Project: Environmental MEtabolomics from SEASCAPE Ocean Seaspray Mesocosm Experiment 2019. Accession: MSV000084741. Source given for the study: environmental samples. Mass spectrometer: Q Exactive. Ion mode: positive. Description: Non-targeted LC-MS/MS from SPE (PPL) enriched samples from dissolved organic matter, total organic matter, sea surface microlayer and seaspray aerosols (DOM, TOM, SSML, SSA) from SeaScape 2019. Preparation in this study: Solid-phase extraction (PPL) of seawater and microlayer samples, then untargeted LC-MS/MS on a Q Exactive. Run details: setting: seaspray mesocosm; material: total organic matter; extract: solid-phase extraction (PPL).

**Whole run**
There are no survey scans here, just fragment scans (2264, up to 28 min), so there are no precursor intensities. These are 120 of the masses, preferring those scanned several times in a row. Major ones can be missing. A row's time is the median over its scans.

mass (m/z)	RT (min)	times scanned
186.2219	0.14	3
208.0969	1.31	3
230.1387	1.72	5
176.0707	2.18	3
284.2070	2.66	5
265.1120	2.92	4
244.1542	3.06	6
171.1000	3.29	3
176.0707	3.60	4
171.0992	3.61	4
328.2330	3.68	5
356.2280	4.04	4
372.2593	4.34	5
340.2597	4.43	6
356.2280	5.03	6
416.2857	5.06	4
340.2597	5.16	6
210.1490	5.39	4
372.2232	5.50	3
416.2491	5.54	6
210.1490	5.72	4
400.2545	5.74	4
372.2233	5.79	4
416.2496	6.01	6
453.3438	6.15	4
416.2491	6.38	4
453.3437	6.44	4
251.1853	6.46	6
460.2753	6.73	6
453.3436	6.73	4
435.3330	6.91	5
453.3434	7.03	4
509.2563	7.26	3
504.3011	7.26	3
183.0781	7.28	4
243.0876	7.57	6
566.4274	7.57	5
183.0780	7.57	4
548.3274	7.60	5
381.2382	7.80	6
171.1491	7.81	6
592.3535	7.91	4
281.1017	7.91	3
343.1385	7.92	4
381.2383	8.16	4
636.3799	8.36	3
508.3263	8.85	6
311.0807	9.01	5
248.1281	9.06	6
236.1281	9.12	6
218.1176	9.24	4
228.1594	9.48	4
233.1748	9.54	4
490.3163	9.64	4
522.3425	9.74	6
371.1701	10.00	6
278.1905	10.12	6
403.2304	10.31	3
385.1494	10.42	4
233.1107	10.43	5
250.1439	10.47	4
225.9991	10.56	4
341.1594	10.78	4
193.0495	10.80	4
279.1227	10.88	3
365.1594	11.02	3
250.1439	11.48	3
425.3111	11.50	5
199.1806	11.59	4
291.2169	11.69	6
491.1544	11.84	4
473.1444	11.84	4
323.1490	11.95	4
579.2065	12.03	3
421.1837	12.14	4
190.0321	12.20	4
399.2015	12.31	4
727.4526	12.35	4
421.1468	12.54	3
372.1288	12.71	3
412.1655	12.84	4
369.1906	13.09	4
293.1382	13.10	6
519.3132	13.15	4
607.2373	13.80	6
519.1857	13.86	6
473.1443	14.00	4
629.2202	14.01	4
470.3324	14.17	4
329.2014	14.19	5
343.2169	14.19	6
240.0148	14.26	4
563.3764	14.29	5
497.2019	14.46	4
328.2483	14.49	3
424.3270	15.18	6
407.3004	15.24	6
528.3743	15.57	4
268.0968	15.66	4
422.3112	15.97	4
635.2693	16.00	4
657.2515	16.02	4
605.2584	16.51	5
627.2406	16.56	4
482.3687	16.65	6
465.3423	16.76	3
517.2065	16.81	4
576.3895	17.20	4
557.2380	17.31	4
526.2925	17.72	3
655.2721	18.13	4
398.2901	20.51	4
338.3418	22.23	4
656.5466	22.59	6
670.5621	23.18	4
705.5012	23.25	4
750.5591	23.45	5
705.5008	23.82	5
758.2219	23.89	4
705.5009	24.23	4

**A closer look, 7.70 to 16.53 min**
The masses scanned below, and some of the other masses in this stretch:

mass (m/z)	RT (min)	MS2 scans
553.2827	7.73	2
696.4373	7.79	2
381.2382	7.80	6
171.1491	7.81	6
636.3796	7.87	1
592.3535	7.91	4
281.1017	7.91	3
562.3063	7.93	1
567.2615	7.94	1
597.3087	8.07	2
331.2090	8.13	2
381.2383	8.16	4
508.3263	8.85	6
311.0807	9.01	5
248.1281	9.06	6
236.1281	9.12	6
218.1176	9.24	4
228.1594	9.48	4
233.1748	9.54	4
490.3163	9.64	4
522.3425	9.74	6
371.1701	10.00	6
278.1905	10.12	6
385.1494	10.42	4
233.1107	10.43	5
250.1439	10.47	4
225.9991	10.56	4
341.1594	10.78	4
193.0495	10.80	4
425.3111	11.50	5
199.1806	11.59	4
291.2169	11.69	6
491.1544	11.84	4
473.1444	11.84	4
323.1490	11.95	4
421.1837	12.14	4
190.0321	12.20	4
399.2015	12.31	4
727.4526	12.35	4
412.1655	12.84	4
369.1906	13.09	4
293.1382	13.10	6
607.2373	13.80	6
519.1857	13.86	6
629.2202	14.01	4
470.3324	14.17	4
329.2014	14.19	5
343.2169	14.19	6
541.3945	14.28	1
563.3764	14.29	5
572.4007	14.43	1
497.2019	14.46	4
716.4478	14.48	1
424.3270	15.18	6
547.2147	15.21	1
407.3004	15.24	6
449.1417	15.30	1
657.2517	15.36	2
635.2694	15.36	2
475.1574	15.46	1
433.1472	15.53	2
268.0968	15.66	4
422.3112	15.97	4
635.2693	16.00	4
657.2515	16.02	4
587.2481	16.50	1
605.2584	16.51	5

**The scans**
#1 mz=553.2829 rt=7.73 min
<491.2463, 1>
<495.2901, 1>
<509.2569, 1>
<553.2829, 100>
Tentatively COC(=O)COCCOCCOCCOCCOCCOCCOCCOCCOCCOCCO (C23H46O13, [M+Na]+). Confidence 0.69. Class: Carboxylic acids and derivatives. Another ion of the same compound would help confirm this.
Peak formulas, by exact mass: 491.2463 = C21H40NaO11+ loss of C2H6O2; 509.2569 = C21H42NaO12+ loss of C2H4O; 553.2829 = precursor

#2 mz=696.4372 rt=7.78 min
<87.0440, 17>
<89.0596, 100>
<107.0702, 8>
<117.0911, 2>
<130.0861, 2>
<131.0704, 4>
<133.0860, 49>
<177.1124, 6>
[M+NH4]+ of C30H62O16, probably HO-PEG15-OH, OCCOCCOCCOCCOCCOCCOCCOCCOCCOCCOCCOCCOCCOCCOCCO. Confidence 0.89. Class: Organooxygen compounds.
Peak formulas, by exact mass: 87.0440 = C4H7O2+; 89.0596 = C4H9O2+ (*CCOCCO); 107.0702 = C4H11O3+ (*OCCOCCO); 131.0704 = C6H11O3+; 133.0860 = C6H13O3+ (*CCOCCOCCO); 177.1124 = C8H17O4+ (*CCOCCOCCOCCO)
Ranked candidates for C30H62O16 [M+NH4]+: HO-PEG15-OH, OCCOCCOCCOCCOCCOCCOCCOCCOCCOCCOCCOCCOCCOCCOCCO, p=89%; not listed, p=11%

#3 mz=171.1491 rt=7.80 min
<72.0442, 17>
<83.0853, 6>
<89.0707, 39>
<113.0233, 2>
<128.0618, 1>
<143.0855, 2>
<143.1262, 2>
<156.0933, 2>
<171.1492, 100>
C9H19N2O+; most likely C9H18N2O as [M+H]+. No structure assigned. Confidence 0.89.
Peak formulas, by exact mass: 72.0442 = C3H6NO+ loss of C6H13N; 83.0853 = C6H11+ loss of C3H8N2O; 89.0707 = C3H9N2O+ loss of C6H10; 171.1492 = precursor
Ranked candidates for C9H18N2O [M+H]+: 3-Cyclohexyl-1,1-dimethylurea, CN(C)C(=O)NC1CCCCC1, p=27%; not listed, p=73%

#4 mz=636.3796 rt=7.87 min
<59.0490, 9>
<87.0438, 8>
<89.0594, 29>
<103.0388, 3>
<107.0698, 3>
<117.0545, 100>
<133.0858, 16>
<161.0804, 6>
[M+NH4]+ of C27H54O15, probably COC(=O)COCCOCCOCCOCCOCCOCCOCCOCCOCCOCCOCCOCCO. Confidence 0.74. Class: Carboxylic acids and derivatives.
Peak formulas, by exact mass: 59.0490 = C3H7O+; 87.0438 = C4H7O2+; 89.0594 = C4H9O2+ (*CCOCCO); 117.0545 = C5H9O3+; 133.0858 = C6H13O3+ (*CCOCCOCCO); 161.0804 = C7H13O4+
Ranked candidates for C27H54O15 [M+NH4]+: COC(=O)COCCOCCOCCOCCOCCOCCOCCOCCOCCOCCOCCOCCO, p=74%; O=C(O)CCOCCOCCOCCOCCOCCOCCOCCOCCOCCOCCOCCOCCO, p=6%; not listed, p=20%

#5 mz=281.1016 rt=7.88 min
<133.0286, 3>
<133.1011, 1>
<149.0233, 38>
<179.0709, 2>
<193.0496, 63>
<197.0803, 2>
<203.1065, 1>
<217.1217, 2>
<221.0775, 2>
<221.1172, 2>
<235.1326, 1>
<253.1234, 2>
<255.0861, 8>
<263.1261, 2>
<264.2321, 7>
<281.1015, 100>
Ion formula probably C14H17O6+. Confidence 0.64.
Peak formulas, by exact mass: 133.0286 = C8H5O2+; 149.0233 = C8H5O3+; 193.0496 = C10H9O4+ loss of C4H8O2; 255.0861 = C12H15O6+ loss of C2H2; 281.1015 = precursor
Ranked candidates for C14H16O6 [M+H]+: O=C1OCCOCCOCCOC(=O)c2cccc1c2, p=26%; O=C1OCCOCCOCCOC(=O)c2ccccc21 (in silico), p=3%; not listed, p=71%

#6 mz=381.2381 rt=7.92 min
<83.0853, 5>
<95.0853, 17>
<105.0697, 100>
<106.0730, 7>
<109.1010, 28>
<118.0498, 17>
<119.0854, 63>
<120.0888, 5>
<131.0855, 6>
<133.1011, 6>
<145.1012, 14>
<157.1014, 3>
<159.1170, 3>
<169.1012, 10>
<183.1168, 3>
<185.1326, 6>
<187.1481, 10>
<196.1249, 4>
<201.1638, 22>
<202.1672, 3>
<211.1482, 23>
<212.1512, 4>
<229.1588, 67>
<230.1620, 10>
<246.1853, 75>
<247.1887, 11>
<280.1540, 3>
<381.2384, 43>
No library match. Formula candidates: C20H33N2O5+ 0.90. If C20H33N2O5+: fragment formulas: 246.1853 C16H24NO+, 229.1588 C16H21O+, 201.1638 C15H21+, 187.1481 C14H19+, 185.1326 C14H17+, 169.1012 C13H13+, 145.1012 C11H13+, 133.1011 C10H13+, 131.0855 C10H11+, 119.0854 C9H11+, 118.0498 C4H8NO3+, 109.1010 C8H13+, 105.0697 C8H9+, 95.0853 C7H11+, 83.0853 C6H11+.

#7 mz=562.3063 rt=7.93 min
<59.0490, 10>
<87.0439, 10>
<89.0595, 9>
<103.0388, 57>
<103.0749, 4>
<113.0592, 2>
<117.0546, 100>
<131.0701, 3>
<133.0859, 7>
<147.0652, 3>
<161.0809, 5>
Tentatively COC(=O)COCCOCCOCCOCCOCCOCCOCCOCCOCCOCC(=O)O (C23H44O14, [M+NH4]+). Confidence 0.63. Class: Carboxylic acids and derivatives.
Peak formulas, by exact mass: 59.0490 = C3H7O+; 87.0439 = C4H7O2+; 89.0595 = C4H9O2+; 103.0388 = C4H7O3+; 103.0749 = C5H11O2+; 117.0546 = C5H9O3+; 133.0859 = C6H13O3+; 161.0809 = C7H13O4+
Ranked candidates for C23H44O14 [M+NH4]+: COC(=O)COCCOCCOCCOCCOCCOCCOCCOCCOCCOCC(=O)O, p=63%; not listed, p=37%

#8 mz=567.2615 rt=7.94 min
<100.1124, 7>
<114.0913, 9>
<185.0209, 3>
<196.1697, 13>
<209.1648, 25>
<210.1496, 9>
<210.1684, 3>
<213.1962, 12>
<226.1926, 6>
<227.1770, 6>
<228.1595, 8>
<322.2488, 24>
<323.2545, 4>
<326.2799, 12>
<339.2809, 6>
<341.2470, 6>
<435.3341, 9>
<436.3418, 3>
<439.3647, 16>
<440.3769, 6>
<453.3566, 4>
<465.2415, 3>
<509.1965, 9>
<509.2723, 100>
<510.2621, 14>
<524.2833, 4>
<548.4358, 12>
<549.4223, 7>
Appears at about the same time as scan 7, and the two masses fit one molecule, C23H44O14, as [M+NH4]+ there and [M+Na]+ here. That would make the ion C23H44NaO14+.

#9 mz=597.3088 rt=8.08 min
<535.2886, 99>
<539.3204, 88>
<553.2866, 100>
Composition C25H50NaO14+; not identified further. Another ion of the same compound would help confirm this.

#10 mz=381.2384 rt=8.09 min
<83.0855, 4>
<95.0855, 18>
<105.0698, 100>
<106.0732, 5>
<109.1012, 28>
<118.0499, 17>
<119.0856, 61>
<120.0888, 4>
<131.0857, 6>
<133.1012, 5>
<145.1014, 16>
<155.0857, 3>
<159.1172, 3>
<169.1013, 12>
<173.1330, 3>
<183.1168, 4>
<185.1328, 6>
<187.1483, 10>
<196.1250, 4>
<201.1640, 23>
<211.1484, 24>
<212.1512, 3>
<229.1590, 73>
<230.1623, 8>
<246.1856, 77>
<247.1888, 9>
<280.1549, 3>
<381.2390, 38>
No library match. Formula candidates: C20H33N2O5+ 0.72. The first would be C20H32N2O5 as [M+H]+. If C20H33N2O5+: peaks explained: 246.1856 C16H24NO+, 229.1590 C16H21O+, 201.1640 C15H21+, 187.1483 C14H19+, 185.1328 C14H17+, 183.1168 C14H15+, 169.1013 C13H13+, 145.1014 C11H13+, 133.1012 C10H13+, 131.0857 C10H11+, 119.0856 C9H11+, 118.0499 C4H8NO3+, 109.1012 C8H13+, 105.0698 C8H9+, 95.0855 C7H11+, 83.0855 C6H11+.

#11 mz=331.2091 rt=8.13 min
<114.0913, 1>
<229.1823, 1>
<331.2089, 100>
Composition C15H32NaO6+; not identified further. Another ion of the same compound would help confirm this.

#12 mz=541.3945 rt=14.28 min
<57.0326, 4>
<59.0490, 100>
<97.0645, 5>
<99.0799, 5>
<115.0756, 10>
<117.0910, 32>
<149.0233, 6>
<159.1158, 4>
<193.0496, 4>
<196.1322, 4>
Putatively PPG (9) (C27H56O10, [M+H]+): CC(O)COC(C)COC(C)COC(C)COC(C)COC(C)COC(C)COC(C)COC(C)CO. (Organic oxygen compounds > Organooxygen compounds).
Peak formulas, by exact mass: 57.0326 = C3H5O+; 59.0490 = C3H7O+; 99.0799 = C6H11O+; 115.0756 = C6H11O2+; 117.0910 = C6H13O2+

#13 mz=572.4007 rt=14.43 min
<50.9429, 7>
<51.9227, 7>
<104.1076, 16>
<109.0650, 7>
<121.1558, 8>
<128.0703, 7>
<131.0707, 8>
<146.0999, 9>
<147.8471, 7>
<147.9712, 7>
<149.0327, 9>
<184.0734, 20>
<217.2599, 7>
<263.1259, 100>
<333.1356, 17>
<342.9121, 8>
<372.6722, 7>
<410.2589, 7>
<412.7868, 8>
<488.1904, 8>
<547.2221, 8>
Composition C27H58NO11+; not identified further. This scan alone may not settle the call.

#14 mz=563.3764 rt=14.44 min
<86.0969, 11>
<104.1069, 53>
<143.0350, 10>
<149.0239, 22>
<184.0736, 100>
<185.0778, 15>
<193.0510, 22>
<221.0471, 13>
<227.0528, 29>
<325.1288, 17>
Comes out with scan 12, and the two masses fit one molecule, C27H56O10, as [M+H]+ there and [M+Na]+ here. Without that clue: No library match. Formula: undetermined. Low-mass fragments fit 104.1069 C5H14NO+, 86.0969 C5H12N+. Possible markers: 104.1069 (choline).

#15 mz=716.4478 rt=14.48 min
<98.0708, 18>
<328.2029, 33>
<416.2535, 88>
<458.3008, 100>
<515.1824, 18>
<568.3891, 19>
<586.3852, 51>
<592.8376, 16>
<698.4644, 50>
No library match. Formula candidates: C39H62N3O9+ 0.28.

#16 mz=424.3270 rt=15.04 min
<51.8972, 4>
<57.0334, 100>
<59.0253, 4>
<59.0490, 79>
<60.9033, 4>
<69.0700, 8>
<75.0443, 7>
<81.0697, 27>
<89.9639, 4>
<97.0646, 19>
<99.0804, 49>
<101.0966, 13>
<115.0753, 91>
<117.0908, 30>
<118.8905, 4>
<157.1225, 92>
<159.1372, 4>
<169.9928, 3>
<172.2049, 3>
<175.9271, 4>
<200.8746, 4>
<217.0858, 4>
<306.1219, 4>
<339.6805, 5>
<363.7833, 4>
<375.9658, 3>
Tentatively C=CCOCC(C)OCC(C)OCC(C)OCC(C)OCC(C)OCC(C)O (C21H42O7, [M+NH4]+). Confidence 0.62. Class: Organooxygen compounds.
Peak formulas, by exact mass: 57.0334 = C3H5O+; 59.0490 = C3H7O+; 69.0700 = C5H9+; 75.0443 = C3H7O2+; 81.0697 = C6H9+; 97.0646 = C6H9O+; 99.0804 = C6H11O+; 101.0966 = C6H13O+; 115.0753 = C6H11O2+; 117.0908 = C6H13O2+; 157.1225 = C9H17O2+; 159.1372 = C9H19O2+
Ranked candidates for C21H42O7 [M+NH4]+: C=CCOCC(C)OCC(C)OCC(C)OCC(C)OCC(C)OCC(C)O, p=62%; C=CCOC(C)COC(C)COC(C)COC(C)COC(C)COC(C)CO (in silico), p=3%; not listed, p=35%

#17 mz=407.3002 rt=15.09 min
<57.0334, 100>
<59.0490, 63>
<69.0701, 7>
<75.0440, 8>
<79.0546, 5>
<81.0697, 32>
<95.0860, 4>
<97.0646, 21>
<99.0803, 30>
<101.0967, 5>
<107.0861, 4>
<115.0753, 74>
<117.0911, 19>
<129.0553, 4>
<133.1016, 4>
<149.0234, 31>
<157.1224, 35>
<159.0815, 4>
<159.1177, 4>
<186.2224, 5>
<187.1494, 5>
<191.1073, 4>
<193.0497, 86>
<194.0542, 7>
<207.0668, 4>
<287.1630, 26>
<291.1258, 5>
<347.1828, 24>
Elutes with scan 16, and the two masses fit one molecule, C21H42O7, as [M+NH4]+ there and [M+H]+ here. [M+H]+ of C21H42O7; a weak lead is C=CCOCC(C)OCC(C)OCC(C)OCC(C)OCC(C)OCC(C)O or something close to it. Confidence 0.50. Class: Organooxygen compounds.
Peak formulas, by exact mass: 57.0334 = C3H5O+; 59.0490 = C3H7O+; 69.0701 = C5H9+; 75.0440 = C3H7O2+; 79.0546 = C6H7+; 81.0697 = C6H9+; 95.0860 = C7H11+; 97.0646 = C6H9O+; 99.0803 = C6H11O+; 101.0967 = C6H13O+; 115.0753 = C6H11O2+; 117.0911 = C6H13O2+; 129.0553 = C6H9O3+; 133.1016 = C10H13+; 157.1224 = C9H17O2+
Ranked candidates for C21H42O7 [M+H]+: C=CCOCC(C)OCC(C)OCC(C)OCC(C)OCC(C)OCC(C)O, p=29%; not listed, p=71%

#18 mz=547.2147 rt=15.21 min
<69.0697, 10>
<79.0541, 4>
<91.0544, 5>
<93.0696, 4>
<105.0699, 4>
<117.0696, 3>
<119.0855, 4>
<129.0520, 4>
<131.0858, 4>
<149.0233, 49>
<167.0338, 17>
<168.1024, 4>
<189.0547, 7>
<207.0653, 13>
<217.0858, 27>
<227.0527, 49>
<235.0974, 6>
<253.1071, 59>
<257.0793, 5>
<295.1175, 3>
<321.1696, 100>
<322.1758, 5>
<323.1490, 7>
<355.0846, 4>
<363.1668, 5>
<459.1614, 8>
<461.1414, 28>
C26H36NaO11+; most likely C26H36O11 as [M+Na]+. No structure assigned. Confidence 0.82.
Peak formulas, by exact mass: 69.0697 = C5H9+; 91.0544 = C7H7+; 131.0858 = C10H11+; 149.0233 = C8H5O3+; 167.0338 = C8H7O4+; 189.0547 = C11H9O3+; 207.0653 = C11H11O4+; 217.0858 = C13H13O3+; 227.0527 = C8H12NaO6+; 235.0974 = C13H15O4+; 253.1071 = C13H17O5+; 257.0793 = C13H14NaO4+; 321.1696 = C18H25O5+; 323.1490 = C17H23O6+; 459.1614 = C22H28NaO9+ loss of C4H8O2; 461.1414 = C21H26NaO10+ loss of C5H10O

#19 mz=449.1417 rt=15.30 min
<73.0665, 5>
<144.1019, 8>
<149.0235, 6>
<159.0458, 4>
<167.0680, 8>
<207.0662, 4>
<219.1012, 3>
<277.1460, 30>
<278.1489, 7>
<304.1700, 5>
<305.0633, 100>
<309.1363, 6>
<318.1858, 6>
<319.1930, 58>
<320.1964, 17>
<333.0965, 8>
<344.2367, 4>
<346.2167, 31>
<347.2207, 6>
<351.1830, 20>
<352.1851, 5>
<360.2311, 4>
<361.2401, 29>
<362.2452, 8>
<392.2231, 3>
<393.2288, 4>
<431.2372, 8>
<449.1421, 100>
Ion formula probably C20H26NaO10+.

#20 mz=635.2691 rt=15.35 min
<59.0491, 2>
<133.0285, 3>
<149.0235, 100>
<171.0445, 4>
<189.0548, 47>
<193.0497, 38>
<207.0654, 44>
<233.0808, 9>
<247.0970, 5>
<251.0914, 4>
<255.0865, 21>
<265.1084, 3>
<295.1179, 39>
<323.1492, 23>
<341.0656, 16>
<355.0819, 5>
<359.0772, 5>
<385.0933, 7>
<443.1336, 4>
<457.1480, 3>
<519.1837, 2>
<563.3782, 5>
C32H43O13+; most likely C32H42O13 as [M+H]+. No structure assigned. Another ion of the same compound would help confirm this. Confidence 0.76.
Peak formulas, by exact mass: 149.0235 = C8H5O3+; 189.0548 = C11H9O3+; 193.0497 = C10H9O4+; 207.0654 = C11H11O4+; 233.0808 = C13H13O4+; 247.0970 = C14H15O4+; 255.0865 = C12H15O6+; 295.1179 = C15H19O6+; 323.1492 = C17H23O6+; 341.0656 = C18H13O7+; 355.0819 = C19H15O7+; 359.0772 = C18H15O8+; 443.1336 = C23H23O9+

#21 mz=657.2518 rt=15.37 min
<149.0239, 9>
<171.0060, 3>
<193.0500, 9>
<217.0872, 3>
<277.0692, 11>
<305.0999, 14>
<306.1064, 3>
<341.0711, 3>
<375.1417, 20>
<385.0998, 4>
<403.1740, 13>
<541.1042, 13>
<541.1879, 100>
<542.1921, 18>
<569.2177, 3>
Elutes with scan 20, and the two masses fit one molecule, C32H42O13, as [M+H]+ there and [M+Na]+ here. So this ion is probably C32H42NaO13+.
Peak formulas, by exact mass: 149.0239 = C8H5O3+; 193.0500 = C10H9O4+; 277.0692 = C12H14NaO6+; 305.0999 = C14H18NaO6+; 375.1417 = C18H24NaO7+; 403.1740 = C22H27O7+; 541.1879 = C23H34NaO13+

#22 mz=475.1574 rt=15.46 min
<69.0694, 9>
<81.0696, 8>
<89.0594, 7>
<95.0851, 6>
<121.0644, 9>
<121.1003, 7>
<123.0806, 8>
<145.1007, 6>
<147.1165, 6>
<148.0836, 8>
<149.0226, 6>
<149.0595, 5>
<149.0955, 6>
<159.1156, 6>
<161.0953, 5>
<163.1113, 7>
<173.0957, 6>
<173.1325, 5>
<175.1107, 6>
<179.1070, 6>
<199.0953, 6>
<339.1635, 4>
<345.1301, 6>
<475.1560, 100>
Ion formula probably C22H28NaO10+. This scan alone may not settle the call. Confidence 0.82.
Peak formulas, by exact mass: 69.0694 = C5H9+; 81.0696 = C6H9+; 89.0594 = C4H9O2+; 95.0851 = C7H11+; 121.0644 = C8H9O+; 121.1003 = C9H13+; 123.0806 = C8H11O+; 145.1007 = C11H13+; 147.1165 = C11H15+; 149.0226 = C8H5O3+; 149.0595 = C9H9O2+; 149.0955 = C10H13O+; 161.0953 = C11H13O+; 163.1113 = C11H15O+; 173.0957 = C12H13O+; 173.1325 = C13H17+; 175.1107 = C12H15O+; 179.1070 = C11H15O2+; 345.1301 = C17H22NaO6+; 475.1560 = precursor

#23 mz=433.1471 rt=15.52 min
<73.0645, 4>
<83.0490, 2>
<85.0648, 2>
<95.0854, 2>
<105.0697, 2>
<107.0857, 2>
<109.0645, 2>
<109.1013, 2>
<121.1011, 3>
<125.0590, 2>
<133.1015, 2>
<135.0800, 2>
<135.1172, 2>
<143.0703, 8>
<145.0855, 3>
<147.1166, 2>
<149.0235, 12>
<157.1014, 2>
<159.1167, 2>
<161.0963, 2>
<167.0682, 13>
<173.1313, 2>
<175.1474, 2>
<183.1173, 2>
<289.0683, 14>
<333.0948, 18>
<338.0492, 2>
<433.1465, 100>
C20H26NaO9+; most likely C20H26O9 as [M+Na]+. No structure assigned. Confidence 0.76.
Peak formulas, by exact mass: 73.0645 = C4H9O+; 83.0490 = C5H7O+; 85.0648 = C5H9O+; 95.0854 = C7H11+; 105.0697 = C8H9+; 107.0857 = C8H11+; 109.0645 = C7H9O+; 109.1013 = C8H13+; 121.1011 = C9H13+; 125.0590 = C7H9O2+; 133.1015 = C10H13+; 135.0800 = C9H11O+; 135.1172 = C10H15+; 143.0703 = C7H11O3+; 145.0855 = C7H13O3+; 147.1166 = C11H15+; 149.0235 = C8H5O3+; 157.1014 = C12H13+; 159.1167 = C12H15+; 161.0963 = C11H13O+; 167.0682 = C7H12NaO3+; 175.1474 = C13H19+; 183.1173 = C14H15+; 289.0683 = C13H14NaO6+; 333.0948 = C15H18NaO7+; 433.1465 = precursor

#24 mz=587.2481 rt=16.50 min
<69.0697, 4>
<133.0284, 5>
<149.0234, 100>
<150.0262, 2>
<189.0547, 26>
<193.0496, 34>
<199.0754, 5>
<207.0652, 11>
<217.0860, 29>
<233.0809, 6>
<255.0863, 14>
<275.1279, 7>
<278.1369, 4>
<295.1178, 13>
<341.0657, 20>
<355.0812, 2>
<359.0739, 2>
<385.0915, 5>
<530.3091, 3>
Ion formula probably C31H39O11+. Confidence 0.81.
Peak formulas, by exact mass: 69.0697 = C5H9+; 133.0284 = C8H5O2+; 149.0234 = C8H5O3+; 189.0547 = C11H9O3+; 193.0496 = C10H9O4+; 199.0754 = C13H11O2+; 207.0652 = C11H11O4+; 217.0860 = C13H13O3+; 233.0809 = C13H13O4+; 255.0863 = C12H15O6+; 275.1279 = C16H19O4+; 295.1178 = C15H19O6+; 341.0657 = C18H13O7+; 385.0915 = C20H17O8+

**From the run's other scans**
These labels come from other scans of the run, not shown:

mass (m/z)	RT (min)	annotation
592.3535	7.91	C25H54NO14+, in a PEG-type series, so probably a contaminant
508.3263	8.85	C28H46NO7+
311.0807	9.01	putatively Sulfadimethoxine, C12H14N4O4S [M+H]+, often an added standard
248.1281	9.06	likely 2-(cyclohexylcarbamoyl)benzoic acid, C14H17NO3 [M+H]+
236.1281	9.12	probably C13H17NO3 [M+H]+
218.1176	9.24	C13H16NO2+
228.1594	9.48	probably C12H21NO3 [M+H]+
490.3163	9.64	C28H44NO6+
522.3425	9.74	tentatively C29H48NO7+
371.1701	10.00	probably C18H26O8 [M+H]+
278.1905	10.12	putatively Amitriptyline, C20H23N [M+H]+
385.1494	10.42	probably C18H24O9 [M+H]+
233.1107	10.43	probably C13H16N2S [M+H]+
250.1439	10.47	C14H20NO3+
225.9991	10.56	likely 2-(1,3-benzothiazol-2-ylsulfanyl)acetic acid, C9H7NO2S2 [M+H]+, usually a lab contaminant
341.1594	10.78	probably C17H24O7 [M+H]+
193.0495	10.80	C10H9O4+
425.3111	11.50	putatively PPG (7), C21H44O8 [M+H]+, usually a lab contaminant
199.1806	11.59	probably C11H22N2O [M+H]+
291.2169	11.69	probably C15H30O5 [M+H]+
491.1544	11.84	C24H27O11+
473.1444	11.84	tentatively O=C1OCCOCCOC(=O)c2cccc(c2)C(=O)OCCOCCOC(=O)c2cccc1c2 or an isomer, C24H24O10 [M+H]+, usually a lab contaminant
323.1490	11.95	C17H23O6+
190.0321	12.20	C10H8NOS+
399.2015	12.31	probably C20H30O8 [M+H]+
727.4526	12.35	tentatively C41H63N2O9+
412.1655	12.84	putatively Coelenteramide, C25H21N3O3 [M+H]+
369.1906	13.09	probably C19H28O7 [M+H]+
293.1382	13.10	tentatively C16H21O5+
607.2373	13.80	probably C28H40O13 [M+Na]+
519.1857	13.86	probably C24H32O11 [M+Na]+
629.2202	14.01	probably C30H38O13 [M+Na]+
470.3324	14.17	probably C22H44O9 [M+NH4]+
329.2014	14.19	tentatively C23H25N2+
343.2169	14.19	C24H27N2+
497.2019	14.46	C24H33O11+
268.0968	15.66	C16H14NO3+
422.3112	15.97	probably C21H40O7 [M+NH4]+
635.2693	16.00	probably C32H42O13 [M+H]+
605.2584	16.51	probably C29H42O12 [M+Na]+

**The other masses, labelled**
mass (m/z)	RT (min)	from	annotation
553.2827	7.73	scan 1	tentatively COC(=O)COCCOCCOCCOCCOCCOCCOCCOCCOCCOCCO, C23H46O13 [M+Na]+, usually a lab contaminant
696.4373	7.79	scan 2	likely HO-PEG15-OH, C30H62O16 [M+NH4]+, usually a lab contaminant
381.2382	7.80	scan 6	unassigned
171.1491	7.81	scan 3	probably C9H18N2O [M+H]+
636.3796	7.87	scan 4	likely COC(=O)COCCOCCOCCOCCOCCOCCOCCOCCOCCOCCOCCOCCO, C27H54O15 [M+NH4]+, usually a lab contaminant
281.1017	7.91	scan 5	tentatively C14H17O6+
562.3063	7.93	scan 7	tentatively COC(=O)COCCOCCOCCOCCOCCOCCOCCOCCOCCOCC(=O)O, C23H44O14 [M+NH4]+, usually a lab contaminant
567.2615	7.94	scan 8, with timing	probably [M+Na]+ of the molecule that gives 562.3063 (tentatively COC(=O)COCCOCCOCCOCCOCCOCCOCCOCCOCCOCC(=O)O), usually a lab contaminant
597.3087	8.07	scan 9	probably C25H50NaO14+, in a PEG-type series, so probably a contaminant
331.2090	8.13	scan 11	probably C15H32NaO6+
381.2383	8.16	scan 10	unassigned
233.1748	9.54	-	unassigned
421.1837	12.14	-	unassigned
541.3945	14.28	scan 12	putatively PPG (9), C27H56O10 [M+H]+, usually a lab contaminant
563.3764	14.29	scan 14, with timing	probably [M+Na]+ of the molecule that gives 541.3945 (putatively PPG (9)), usually a lab contaminant
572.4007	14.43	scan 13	probably C27H58NO11+
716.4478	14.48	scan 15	unassigned
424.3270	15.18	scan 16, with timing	probably [M+NH4]+ of the molecule that gives 407.3004 (tentatively C=CCOCC(C)OCC(C)OCC(C)OCC(C)OCC(C)OCC(C)O or an isomer), usually a lab contaminant
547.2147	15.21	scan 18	probably C26H36O11 [M+Na]+
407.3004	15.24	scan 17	tentatively C=CCOCC(C)OCC(C)OCC(C)OCC(C)OCC(C)OCC(C)O or an isomer, C21H42O7 [M+H]+, usually a lab contaminant
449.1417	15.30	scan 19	tentatively C20H26NaO10+
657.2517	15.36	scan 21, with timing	probably [M+Na]+ of the molecule that gives 635.2694 (C32H42O13)
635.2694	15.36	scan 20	probably C32H42O13 [M+H]+
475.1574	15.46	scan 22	tentatively C22H28NaO10+
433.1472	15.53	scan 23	probably C20H26O9 [M+Na]+
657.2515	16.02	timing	probably [M+Na]+ of the molecule that gives 635.2693 (C32H42O13)
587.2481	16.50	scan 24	tentatively C31H39O11+

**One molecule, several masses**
- At 7.93 min, 2 masses probably come from one molecule, tentatively COC(=O)COCCOCCOCCOCCOCCOCCOCCOCCOCCOCC(=O)O (C23H44O14), usually a lab contaminant: 562.3063 [M+NH4]+ and 567.2615 [M+Na]+.
- At 14.28 min, 2 masses probably come from one molecule, putatively PPG (9) (C27H56O10), usually a lab contaminant: 541.3945 [M+H]+ and 563.3764 [M+Na]+.
- At 15.24 min, 2 masses probably come from one molecule, tentatively C=CCOCC(C)OCC(C)OCC(C)OCC(C)OCC(C)OCC(C)O or an isomer (C21H42O7), usually a lab contaminant: 407.3004 [M+H]+ and 424.3270 [M+NH4]+.
- At 15.36 min, 2 masses probably come from one molecule, C32H42O13: 635.2694 [M+H]+ and 657.2517 [M+Na]+.
- At 16.00 min, 2 masses probably come from one molecule, C32H42O13: 635.2693 [M+H]+ and 657.2515 [M+Na]+.